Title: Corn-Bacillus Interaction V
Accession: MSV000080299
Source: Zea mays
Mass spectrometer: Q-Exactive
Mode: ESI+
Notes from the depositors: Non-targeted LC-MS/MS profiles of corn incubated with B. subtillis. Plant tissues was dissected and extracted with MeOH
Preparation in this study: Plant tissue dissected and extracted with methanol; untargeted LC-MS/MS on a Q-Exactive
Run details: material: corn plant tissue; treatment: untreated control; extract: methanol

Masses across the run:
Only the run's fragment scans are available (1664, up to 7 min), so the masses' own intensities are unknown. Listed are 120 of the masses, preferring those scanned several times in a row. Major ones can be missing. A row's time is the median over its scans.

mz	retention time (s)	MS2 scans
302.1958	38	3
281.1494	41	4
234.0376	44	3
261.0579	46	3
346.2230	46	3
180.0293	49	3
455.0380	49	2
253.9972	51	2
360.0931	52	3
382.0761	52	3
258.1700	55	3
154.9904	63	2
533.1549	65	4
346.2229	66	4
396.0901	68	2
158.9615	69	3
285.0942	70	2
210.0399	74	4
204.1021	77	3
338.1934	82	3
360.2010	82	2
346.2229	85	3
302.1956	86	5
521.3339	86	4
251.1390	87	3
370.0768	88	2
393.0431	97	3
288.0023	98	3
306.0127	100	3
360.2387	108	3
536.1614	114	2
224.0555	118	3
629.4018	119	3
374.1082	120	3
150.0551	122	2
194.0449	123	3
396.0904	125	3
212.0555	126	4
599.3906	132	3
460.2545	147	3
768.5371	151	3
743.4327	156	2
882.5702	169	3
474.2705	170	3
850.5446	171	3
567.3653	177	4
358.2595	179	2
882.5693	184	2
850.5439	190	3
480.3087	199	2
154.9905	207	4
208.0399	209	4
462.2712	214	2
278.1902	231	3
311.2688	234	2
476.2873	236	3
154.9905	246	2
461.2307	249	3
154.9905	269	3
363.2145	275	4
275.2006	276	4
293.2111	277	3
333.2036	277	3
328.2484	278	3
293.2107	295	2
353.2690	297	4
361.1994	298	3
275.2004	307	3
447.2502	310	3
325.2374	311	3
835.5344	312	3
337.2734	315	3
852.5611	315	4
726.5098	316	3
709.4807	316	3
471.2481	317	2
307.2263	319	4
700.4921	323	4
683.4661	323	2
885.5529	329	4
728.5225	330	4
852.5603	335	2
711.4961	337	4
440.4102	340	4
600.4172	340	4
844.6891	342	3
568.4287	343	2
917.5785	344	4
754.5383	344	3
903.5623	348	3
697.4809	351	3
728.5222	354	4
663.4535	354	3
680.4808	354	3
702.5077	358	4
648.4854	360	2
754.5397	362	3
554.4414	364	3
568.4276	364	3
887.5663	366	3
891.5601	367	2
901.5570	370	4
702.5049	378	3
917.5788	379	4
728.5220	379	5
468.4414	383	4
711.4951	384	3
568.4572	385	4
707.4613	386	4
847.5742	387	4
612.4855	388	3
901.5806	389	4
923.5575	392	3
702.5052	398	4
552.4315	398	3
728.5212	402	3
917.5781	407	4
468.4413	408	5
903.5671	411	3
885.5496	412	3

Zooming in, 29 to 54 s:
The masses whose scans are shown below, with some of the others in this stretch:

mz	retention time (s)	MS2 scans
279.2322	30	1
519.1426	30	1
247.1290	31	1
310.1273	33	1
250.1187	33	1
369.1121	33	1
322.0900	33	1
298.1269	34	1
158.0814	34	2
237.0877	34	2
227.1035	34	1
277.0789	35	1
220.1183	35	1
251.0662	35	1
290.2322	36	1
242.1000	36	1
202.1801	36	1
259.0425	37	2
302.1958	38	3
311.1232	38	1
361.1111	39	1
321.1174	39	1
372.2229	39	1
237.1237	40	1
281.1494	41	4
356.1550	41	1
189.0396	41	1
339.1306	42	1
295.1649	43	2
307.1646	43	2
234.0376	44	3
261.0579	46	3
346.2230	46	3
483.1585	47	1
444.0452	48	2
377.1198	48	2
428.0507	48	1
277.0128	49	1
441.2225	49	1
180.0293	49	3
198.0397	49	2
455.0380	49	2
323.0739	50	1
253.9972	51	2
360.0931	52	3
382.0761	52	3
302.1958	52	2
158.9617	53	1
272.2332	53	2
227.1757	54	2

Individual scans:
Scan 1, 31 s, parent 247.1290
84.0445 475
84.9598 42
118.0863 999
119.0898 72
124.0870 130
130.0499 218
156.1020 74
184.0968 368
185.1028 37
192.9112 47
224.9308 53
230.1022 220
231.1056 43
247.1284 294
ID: Likely gamma-glutamylvaline, CC(C)C(NC(=O)CCC(N)C(=O)O)C(=O)O (C10H18N2O5, [M+H]+). Estimated probability 0.71. Class: Carboxylic acids and derivatives.
Peak formulas, by exact mass: 84.0445: C4H6NO+ (loss of C6H13NO4); 118.0863: C5H12NO2+ (piece *NC(C(=O)O)C(C)C); 130.0499: C5H8NO3+ (piece *C(=O)CCC(N)C(=O)O); 156.1020: C8H14NO2+ (loss of C2H5NO3); 184.0968: C9H14NO3+ (loss of CH5NO2); 230.1022: C10H16NO5+ (loss of NH3); 247.1284: precursor
Candidates for C10H18N2O5 [M+H]+, with the chance of each: gamma-glutamylvaline, CC(C)C(NC(=O)CCC(N)C(=O)O)C(=O)O: 71%; 2-amino-5-[[(1S)-1-carboxybutyl]amino]-5-oxopentanoic acid, CCCC(NC(=O)CCC(N)C(=O)O)C(=O)O: 8%; something else: 21%

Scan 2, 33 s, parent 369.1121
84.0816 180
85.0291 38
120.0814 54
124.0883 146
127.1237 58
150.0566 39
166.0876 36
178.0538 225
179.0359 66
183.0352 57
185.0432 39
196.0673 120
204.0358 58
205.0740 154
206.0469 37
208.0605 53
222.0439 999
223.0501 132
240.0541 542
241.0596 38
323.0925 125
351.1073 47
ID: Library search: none. Tentative formulas, best first: C16H21N2O6S+ 0.44. Low-mass fragments fit 127.1237 C7H15N2+, 120.0814 C8H10N+, 84.0816 C5H10N+. Commonly read as 84.0816 (lysine or pipecolate immonium), though other structures fit.

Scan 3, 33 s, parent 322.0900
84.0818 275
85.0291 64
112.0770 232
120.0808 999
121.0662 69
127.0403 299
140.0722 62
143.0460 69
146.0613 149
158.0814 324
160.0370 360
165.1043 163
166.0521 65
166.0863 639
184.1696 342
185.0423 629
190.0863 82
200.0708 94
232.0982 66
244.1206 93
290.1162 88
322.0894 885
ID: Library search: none. No confident formula. Precursor loses C6H10O5 to 160.0370. Low-mass fragments fit 120.0808 C8H10N+, 85.0291 C4H5O2+, 84.0818 C5H10N+. Commonly read as 120.0808 (phenylalanine immonium), 84.0818 (lysine or pipecolate immonium), though other structures fit.

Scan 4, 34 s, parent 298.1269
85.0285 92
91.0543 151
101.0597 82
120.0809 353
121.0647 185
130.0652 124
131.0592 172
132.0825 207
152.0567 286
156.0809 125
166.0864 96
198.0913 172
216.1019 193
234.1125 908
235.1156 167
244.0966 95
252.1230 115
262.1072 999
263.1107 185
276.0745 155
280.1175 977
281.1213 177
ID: C14H20NO6+; most likely C14H19NO6 as [M+H]+. No structure assigned. Estimated probability 0.95. Class: Carboxylic acids and derivatives.
Peak formulas, by exact mass: 85.0285: C4H5O2+; 91.0543: C7H7+; 101.0597: C5H9O2+ (loss of C9H11NO4); 120.0809: C8H10N+ (loss of C6H10O6); 121.0647: C8H9O+ (loss of C6H11NO5); 130.0652: C9H8N+ (loss of C5H12O6); 156.0809: C11H10N+; 166.0864: C9H12NO2+ (loss of C5H8O4); 198.0913: C13H12NO+; 216.1019: C13H14NO2+; 234.1125: C13H16NO3+ (loss of CH2O2 + H2O); 244.0966: C14H14NO3+ (loss of 3 H2O); 252.1230: C13H18NO4+ (loss of CH2O2); 262.1072: C14H16NO4+ (loss of 2 H2O); 280.1175: C14H18NO5+ (loss of H2O)
Candidates for C14H19NO6 [M+H]+, with the chance of each: O=C(O)C(Cc1ccccc1)NCC1(O)OCC(O)C1O: 24%; O=C(O)C(Cc1ccccc1)NCC(=O)C(O)C(O)CO: 19%; something else: 57%

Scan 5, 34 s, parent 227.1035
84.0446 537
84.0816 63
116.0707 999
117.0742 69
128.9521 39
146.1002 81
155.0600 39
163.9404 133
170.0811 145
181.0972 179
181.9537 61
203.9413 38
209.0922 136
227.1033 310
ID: C10H14N2O4, [M+H]+: PyroGlu-Pro or an isomer (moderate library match). O=C1CCC(C(=O)N2CCCC2C(=O)O)N1. (Organic acids and derivatives / Carboxylic acids and derivatives).
Peak formulas, by exact mass: 84.0446: C4H6NO+ (loss of C6H9NO3); 84.0816: C5H10N+ (loss of C5H5NO4); 116.0707: C5H10NO2+ (loss of C5H5NO2); 181.0972: C9H13N2O2+ (loss of CH2O2); 209.0922: C10H13N2O3+ (loss of H2O); 227.1033: precursor

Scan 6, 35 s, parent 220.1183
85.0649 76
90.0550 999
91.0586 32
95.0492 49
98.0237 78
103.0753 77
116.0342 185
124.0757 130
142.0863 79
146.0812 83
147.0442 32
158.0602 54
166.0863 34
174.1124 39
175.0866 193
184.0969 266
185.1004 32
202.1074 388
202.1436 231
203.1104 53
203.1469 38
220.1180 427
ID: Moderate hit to pantothenic acid, OC(C(=O)NCCC(=O)O)C(C)(C)CO; C9H17NO5 as [M+H]+. The formula is firmer than the structure.
Peak formulas, by exact mass: 85.0649: C5H9O+ (loss of C4H9NO4); 90.0550: C3H8NO2+ (loss of C6H10O3); 95.0492: C6H7O+; 98.0237: C4H4NO2+; 103.0753: C5H11O2+ (loss of C4H7NO3); 116.0342: C4H6NO3+ (loss of C5H12O2); 124.0757: C7H10NO+; 142.0863: C7H12NO2+ (loss of C2H6O3); 166.0863: C9H12NO2+ (loss of 3 H2O); 174.1124: C8H16NO3+ (loss of CH2O2); 184.0969: C9H14NO3+ (loss of 2 H2O); 202.1074: C9H16NO4+ (loss of H2O); 220.1180: precursor

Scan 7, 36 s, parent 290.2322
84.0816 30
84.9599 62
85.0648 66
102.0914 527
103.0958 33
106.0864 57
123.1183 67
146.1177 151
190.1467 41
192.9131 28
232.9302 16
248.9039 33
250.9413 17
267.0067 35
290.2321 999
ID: Best ion formula, uncertain: C15H32NO4+. Estimated probability 0.81.
Peak formulas, by exact mass: 85.0648: C5H9O+; 290.2321: precursor

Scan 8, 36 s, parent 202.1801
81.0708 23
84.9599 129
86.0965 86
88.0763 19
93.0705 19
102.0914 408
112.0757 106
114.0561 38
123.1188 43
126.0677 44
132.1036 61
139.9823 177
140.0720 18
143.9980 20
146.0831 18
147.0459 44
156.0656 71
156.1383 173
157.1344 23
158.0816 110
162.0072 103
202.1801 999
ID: C11H24NO2+; most likely C11H23NO2 as [M+H]+. No structure assigned.

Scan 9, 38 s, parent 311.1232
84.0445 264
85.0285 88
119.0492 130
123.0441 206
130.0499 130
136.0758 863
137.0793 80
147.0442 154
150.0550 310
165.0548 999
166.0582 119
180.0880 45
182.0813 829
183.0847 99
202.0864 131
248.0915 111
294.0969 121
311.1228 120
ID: Glutamyltyrosine, C14H18N2O6, [M+H]+, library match (level 2). SMILES NC(CCC(O)=NC(Cc1ccc(O)cc1)C(=O)O)C(=O)O.
Peak formulas, by exact mass: 84.0445: C4H6NO+; 119.0492: C8H7O+ (loss of C6H12N2O5); 123.0441: C7H7O2+ (loss of C7H12N2O4); 130.0499: C5H8NO3+ (loss of C9H11NO3); 136.0758: C8H10NO+ tyrosine immonium; 147.0442: C9H7O2+ (loss of C5H12N2O4); 165.0548: C9H9O3+ (piece *C(Cc1ccc(O)cc1)C(=O)O); 182.0813: C9H12NO3+ (loss of C5H7NO3); 202.0864: C12H12NO2+ (loss of C2H7NO4); 248.0915: C13H14NO4+ (loss of CH5NO2); 294.0969: C14H16NO6+ (loss of NH3); 311.1228: precursor

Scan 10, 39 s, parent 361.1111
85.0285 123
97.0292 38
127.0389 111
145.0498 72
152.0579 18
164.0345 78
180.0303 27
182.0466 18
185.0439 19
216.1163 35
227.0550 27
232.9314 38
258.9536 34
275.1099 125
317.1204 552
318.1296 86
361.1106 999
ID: C13H22NaO10+; most likely C13H22O10 as [M+Na]+. No structure assigned. Estimated probability 0.93.
Peak formulas, by exact mass: 85.0285: C4H5O2+; 97.0292: C5H5O2+; 127.0389: C6H7O3+; 145.0498: C6H9O4+; 227.0550: C10H11O6+; 275.1099: C10H20NaO7+ (loss of C3H2O3); 317.1204: C12H22NaO8+ (loss of CO2); 361.1106: precursor

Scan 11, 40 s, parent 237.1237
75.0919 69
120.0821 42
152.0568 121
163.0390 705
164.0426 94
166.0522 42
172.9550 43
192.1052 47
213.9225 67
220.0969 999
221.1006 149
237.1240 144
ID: C12H17N2O3+; most likely C12H16N2O3 as [M+H]+. No structure assigned. Estimated probability 0.99. Class: Cinnamic acids and derivatives.
Peak formulas, by exact mass: 75.0919: C3H11N2+ (loss of C9H6O3); 163.0390: C9H7O3+ (loss of C3H10N2); 220.0969: C12H14NO3+ (loss of NH3); 237.1240: precursor
Candidates for C12H16N2O3 [M+H]+, with the chance of each: N-(3-aminopropyl)-3-(3,4-dihydroxyphenyl)prop-2-enamide, NCCCNC(=O)C=Cc1ccc(O)c(O)c1 (in silico): 15%; something else: 85%

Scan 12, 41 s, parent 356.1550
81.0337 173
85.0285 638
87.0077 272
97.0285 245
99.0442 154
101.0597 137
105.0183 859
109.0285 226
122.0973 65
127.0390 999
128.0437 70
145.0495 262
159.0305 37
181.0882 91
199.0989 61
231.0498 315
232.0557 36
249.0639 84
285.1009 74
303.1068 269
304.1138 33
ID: Comes out with scan 10, and the two masses fit one molecule, C13H22O10, as [M+Na]+ there and [M+NH4]+ here. So this ion is probably C13H26NO10+.
Peak formulas, by exact mass: 81.0337: C5H5O+; 85.0285: C4H5O2+; 87.0077: C3H3O3+; 97.0285: C5H5O2+; 99.0442: C5H7O2+; 101.0597: C5H9O2+; 105.0183: C3H5O4+; 109.0285: C6H5O2+; 127.0390: C6H7O3+; 145.0495: C6H9O4+; 303.1068: C13H19O8+ (loss of 2 H2O + NH3)

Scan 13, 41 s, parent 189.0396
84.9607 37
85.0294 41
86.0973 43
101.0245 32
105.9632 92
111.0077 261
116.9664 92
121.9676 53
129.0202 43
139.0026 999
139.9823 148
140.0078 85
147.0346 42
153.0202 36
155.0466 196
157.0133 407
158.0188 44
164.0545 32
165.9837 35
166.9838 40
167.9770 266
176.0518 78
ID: C7H9O6+; most likely C7H8O6 as [M+H]+. No structure assigned. Estimated probability 0.95. Class: Carboxylic acids and derivatives.
Peak formulas, by exact mass: 85.0294: C4H5O2+ (loss of C3H4O4); 111.0077: C5H3O3+ (loss of C2H6O3); 157.0133: C6H5O5+ (loss of CH4O)
Candidates for C7H8O6 [M+H]+, with the chance of each: 2-(methoxycarbonylmethyl)but-2-enedioic acid, COC(=O)CC(=CC(=O)O)C(=O)O: 21%; 3-(methoxycarbonyl)pent-2-enedioic acid, COC(=O)C(=CC(=O)O)CC(=O)O: 10%; something else: 69%

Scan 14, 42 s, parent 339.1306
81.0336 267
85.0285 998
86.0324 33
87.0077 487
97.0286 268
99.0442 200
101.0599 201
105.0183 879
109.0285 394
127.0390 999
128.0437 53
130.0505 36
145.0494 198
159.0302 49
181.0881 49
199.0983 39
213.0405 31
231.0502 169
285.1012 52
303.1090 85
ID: Comes out with scan 10, and the two masses fit one molecule, C13H22O10, as [M+Na]+ there and [M+H]+ here. So this ion is probably C13H23O10+.
Peak formulas, by exact mass: 81.0336: C5H5O+; 85.0285: C4H5O2+; 87.0077: C3H3O3+; 97.0286: C5H5O2+; 99.0442: C5H7O2+; 101.0599: C5H9O2+; 105.0183: C3H5O4+; 109.0285: C6H5O2+; 127.0390: C6H7O3+; 145.0494: C6H9O4+ (loss of C7H14O6); 303.1090: C13H19O8+ (loss of 2 H2O)

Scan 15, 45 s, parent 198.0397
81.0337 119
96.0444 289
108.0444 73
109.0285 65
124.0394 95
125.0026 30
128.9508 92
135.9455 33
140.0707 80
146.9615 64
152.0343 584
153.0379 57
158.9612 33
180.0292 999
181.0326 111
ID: Composition C8H8NO5+; not identified further. Estimated probability 1.00.
Peak formulas, by exact mass: 81.0337: C5H5O+ (loss of C3H3NO4); 96.0444: C5H6NO+ (loss of C3H2O4); 108.0444: C6H6NO+ (loss of C2H2O4); 109.0285: C6H5O2+ (loss of C2H3NO3); 124.0394: C6H6NO2+ (loss of C2H2O3); 152.0343: C7H6NO3+ (loss of CH2O2); 180.0292: C8H6NO4+ (loss of H2O)

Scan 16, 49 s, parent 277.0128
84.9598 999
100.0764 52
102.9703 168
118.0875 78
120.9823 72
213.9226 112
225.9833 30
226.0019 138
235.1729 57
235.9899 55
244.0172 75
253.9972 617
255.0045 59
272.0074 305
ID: Likely calcium adduct ion: CaC10H9N2O5+. Estimated probability 0.55.

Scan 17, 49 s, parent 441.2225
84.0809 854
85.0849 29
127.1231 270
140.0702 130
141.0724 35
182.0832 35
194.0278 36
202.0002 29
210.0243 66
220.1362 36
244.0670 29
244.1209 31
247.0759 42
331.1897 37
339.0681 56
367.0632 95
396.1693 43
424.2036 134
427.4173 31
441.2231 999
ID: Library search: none. No confident formula. Low-mass fragments fit 127.1231 C7H15N2+, 84.0809 C5H10N+. Commonly read as 84.0809 (lysine or pipecolate immonium), though other structures fit.

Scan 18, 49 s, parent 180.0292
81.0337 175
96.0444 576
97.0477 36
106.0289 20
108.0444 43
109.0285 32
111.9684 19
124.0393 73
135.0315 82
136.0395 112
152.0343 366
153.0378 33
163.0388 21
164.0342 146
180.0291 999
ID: Composition C8H6NO4+; not identified further. Estimated probability 0.98.
Peak formulas, by exact mass: 81.0337: C5H5O+ (loss of C3HNO3); 96.0444: C5H6NO+ (loss of C3O3); 108.0444: C6H6NO+ (loss of C2O3); 109.0285: C6H5O2+ (loss of C2HNO2); 124.0393: C6H6NO2+ (loss of C2O2); 135.0315: C7H5NO2+•; 136.0395: C7H6NO2+ (loss of CO2); 152.0343: C7H6NO3+ (loss of CO); 180.0291: precursor
Candidates, with the chance of each: 7-hydroxy-4H-1,4-benzoxazine-2,3-dione, O=c1[nH]c2ccc(O)cc2oc1=O as [M+H]+: 9%; TRIBOA, O=C1C(O)Oc2cc(O)ccc2N1O as [M+H-H2O]+: 6%; something else: 85%

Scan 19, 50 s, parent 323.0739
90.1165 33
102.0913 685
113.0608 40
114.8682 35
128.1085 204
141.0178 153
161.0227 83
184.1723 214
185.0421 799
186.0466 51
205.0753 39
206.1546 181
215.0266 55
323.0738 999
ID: Composition C13H16NaO8+; not identified further. A better scan would help confirm this.

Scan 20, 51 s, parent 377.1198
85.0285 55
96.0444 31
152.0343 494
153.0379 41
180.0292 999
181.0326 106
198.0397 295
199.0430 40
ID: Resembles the [M+NH4]+ spectrum of HMBOA + O-Hex (COc1ccc2c(c1)OC(OC1OC(CO)C(O)C(O)C1O)C(=O)N2, m/z 375.1398); the precursor differs by +O -CH2. 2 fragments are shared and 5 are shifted. Formula C14H17NO10, [M+NH4]+. The formula is firmer than the structure.
Peak formulas, by exact mass: 85.0285: C4H5O2+; 152.0343: C7H6NO3+; 180.0292: C8H6NO4+ (loss of C6H15NO6); 198.0397: C8H8NO5+ (loss of C6H13NO5)

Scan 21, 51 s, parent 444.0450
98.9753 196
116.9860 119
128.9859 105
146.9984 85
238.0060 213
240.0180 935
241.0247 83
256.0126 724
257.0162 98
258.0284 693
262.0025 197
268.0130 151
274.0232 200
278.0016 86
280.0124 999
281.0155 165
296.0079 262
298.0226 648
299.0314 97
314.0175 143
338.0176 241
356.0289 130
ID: Likely metal adduct ion. Estimated probability 0.55.

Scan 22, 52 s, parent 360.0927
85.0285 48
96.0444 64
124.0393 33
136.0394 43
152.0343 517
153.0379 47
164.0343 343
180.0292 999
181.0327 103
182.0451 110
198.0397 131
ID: Elutes with scan 20, and the two masses fit one molecule, C14H17NO10, as [M+NH4]+ there and [M+H]+ here. [M+H]+ of C14H17NO10; a weak lead is TRIBOA-glucoside, O=C1C(OC2OC(CO)C(O)C(O)C2O)Oc2cc(O)ccc2N1O or something close to it. Estimated probability 0.54.
Peak formulas, by exact mass: 85.0285: C4H5O2+; 96.0444: C5H6NO+; 136.0394: C7H6NO2+; 152.0343: C7H6NO3+; 164.0343: C8H6NO3+ (loss of C6H12O7); 180.0292: C8H6NO4+ (loss of C6H12O6); 182.0451: C8H8NO4+ (loss of C6H10O6); 198.0397: C8H8NO5+ (loss of C6H10O5)

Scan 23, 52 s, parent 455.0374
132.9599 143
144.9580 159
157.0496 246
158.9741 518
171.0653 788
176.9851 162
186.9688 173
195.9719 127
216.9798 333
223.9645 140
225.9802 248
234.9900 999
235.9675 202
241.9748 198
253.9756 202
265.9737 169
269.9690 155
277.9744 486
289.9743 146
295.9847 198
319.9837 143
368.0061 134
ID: Likely inorganic or metal-containing ion. Estimated probability 0.80.

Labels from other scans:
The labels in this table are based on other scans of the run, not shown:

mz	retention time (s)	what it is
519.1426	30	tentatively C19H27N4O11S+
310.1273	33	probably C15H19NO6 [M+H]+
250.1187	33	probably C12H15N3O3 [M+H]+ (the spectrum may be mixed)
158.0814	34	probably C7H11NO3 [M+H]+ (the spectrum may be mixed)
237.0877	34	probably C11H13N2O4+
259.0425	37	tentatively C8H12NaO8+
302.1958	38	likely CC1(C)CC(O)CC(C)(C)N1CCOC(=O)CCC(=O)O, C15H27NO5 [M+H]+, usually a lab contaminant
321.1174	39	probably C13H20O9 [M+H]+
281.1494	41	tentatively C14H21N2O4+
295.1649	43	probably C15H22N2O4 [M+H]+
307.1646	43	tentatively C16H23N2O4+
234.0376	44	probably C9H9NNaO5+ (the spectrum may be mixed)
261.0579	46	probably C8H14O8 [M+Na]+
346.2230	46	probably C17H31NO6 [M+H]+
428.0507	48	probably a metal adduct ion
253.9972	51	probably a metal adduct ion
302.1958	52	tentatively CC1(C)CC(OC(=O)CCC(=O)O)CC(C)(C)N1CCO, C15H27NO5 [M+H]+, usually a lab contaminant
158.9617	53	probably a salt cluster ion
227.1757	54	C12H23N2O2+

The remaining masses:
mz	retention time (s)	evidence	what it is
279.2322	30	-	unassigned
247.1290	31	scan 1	likely gamma-glutamylvaline, C10H18N2O5 [M+H]+
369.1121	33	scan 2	unassigned
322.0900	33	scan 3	unassigned
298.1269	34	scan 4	probably C14H19NO6 [M+H]+
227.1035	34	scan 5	tentatively PyroGlu-Pro or an isomer, C10H14N2O4 [M+H]+
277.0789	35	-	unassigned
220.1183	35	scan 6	tentatively pantothenic acid or an isomer, C9H17NO5 [M+H]+
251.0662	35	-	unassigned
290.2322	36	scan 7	tentatively C15H32NO4+
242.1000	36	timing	probably [M+Na]+ of the molecule that gives 220.1183 (tentatively pantothenic acid or an isomer)
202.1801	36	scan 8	probably C11H23NO2 [M+H]+
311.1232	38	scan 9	putatively Glutamyltyrosine, C14H18N2O6 [M+H]+
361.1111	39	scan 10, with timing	probably [M+Na]+ of the molecule that gives 339.1306 (C13H22O10)
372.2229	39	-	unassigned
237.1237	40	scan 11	probably C12H16N2O3 [M+H]+
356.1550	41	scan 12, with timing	probably [M+NH4]+ of the molecule that gives 339.1306 (C13H22O10)
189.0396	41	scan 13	probably C7H8O6 [M+H]+
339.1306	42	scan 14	probably C13H22O10 [M+H]+
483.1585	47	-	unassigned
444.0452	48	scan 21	probably a metal adduct ion
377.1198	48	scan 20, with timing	probably [M+NH4]+ of the molecule that gives 360.0931 (tentatively TRIBOA-glucoside or an isomer)
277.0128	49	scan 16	probably a calcium adduct ion
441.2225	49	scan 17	unassigned
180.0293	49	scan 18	C8H6NO4+
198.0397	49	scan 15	C8H8NO5+
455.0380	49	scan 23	probably an inorganic or metal-containing ion
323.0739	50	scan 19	probably C13H16NaO8+
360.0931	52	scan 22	tentatively TRIBOA-glucoside or an isomer, C14H17NO10 [M+H]+
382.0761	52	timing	probably [M+Na]+ of the molecule that gives 360.0931 (tentatively TRIBOA-glucoside or an isomer)
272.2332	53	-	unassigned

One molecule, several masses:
- At 35 s, 2 masses probably come from one molecule, tentatively pantothenic acid or an isomer (C9H17NO5): 220.1183 [M+H]+ and 242.1000 [M+Na]+.
- At 42 s, 3 masses probably come from one molecule, C13H22O10: 339.1306 [M+H]+, 361.1111 [M+Na]+ and 356.1550 [M+NH4]+.
- At 52 s, 3 masses probably come from one molecule, tentatively TRIBOA-glucoside or an isomer (C14H17NO10): 360.0931 [M+H]+, 382.0761 [M+Na]+ and 377.1198 [M+NH4]+.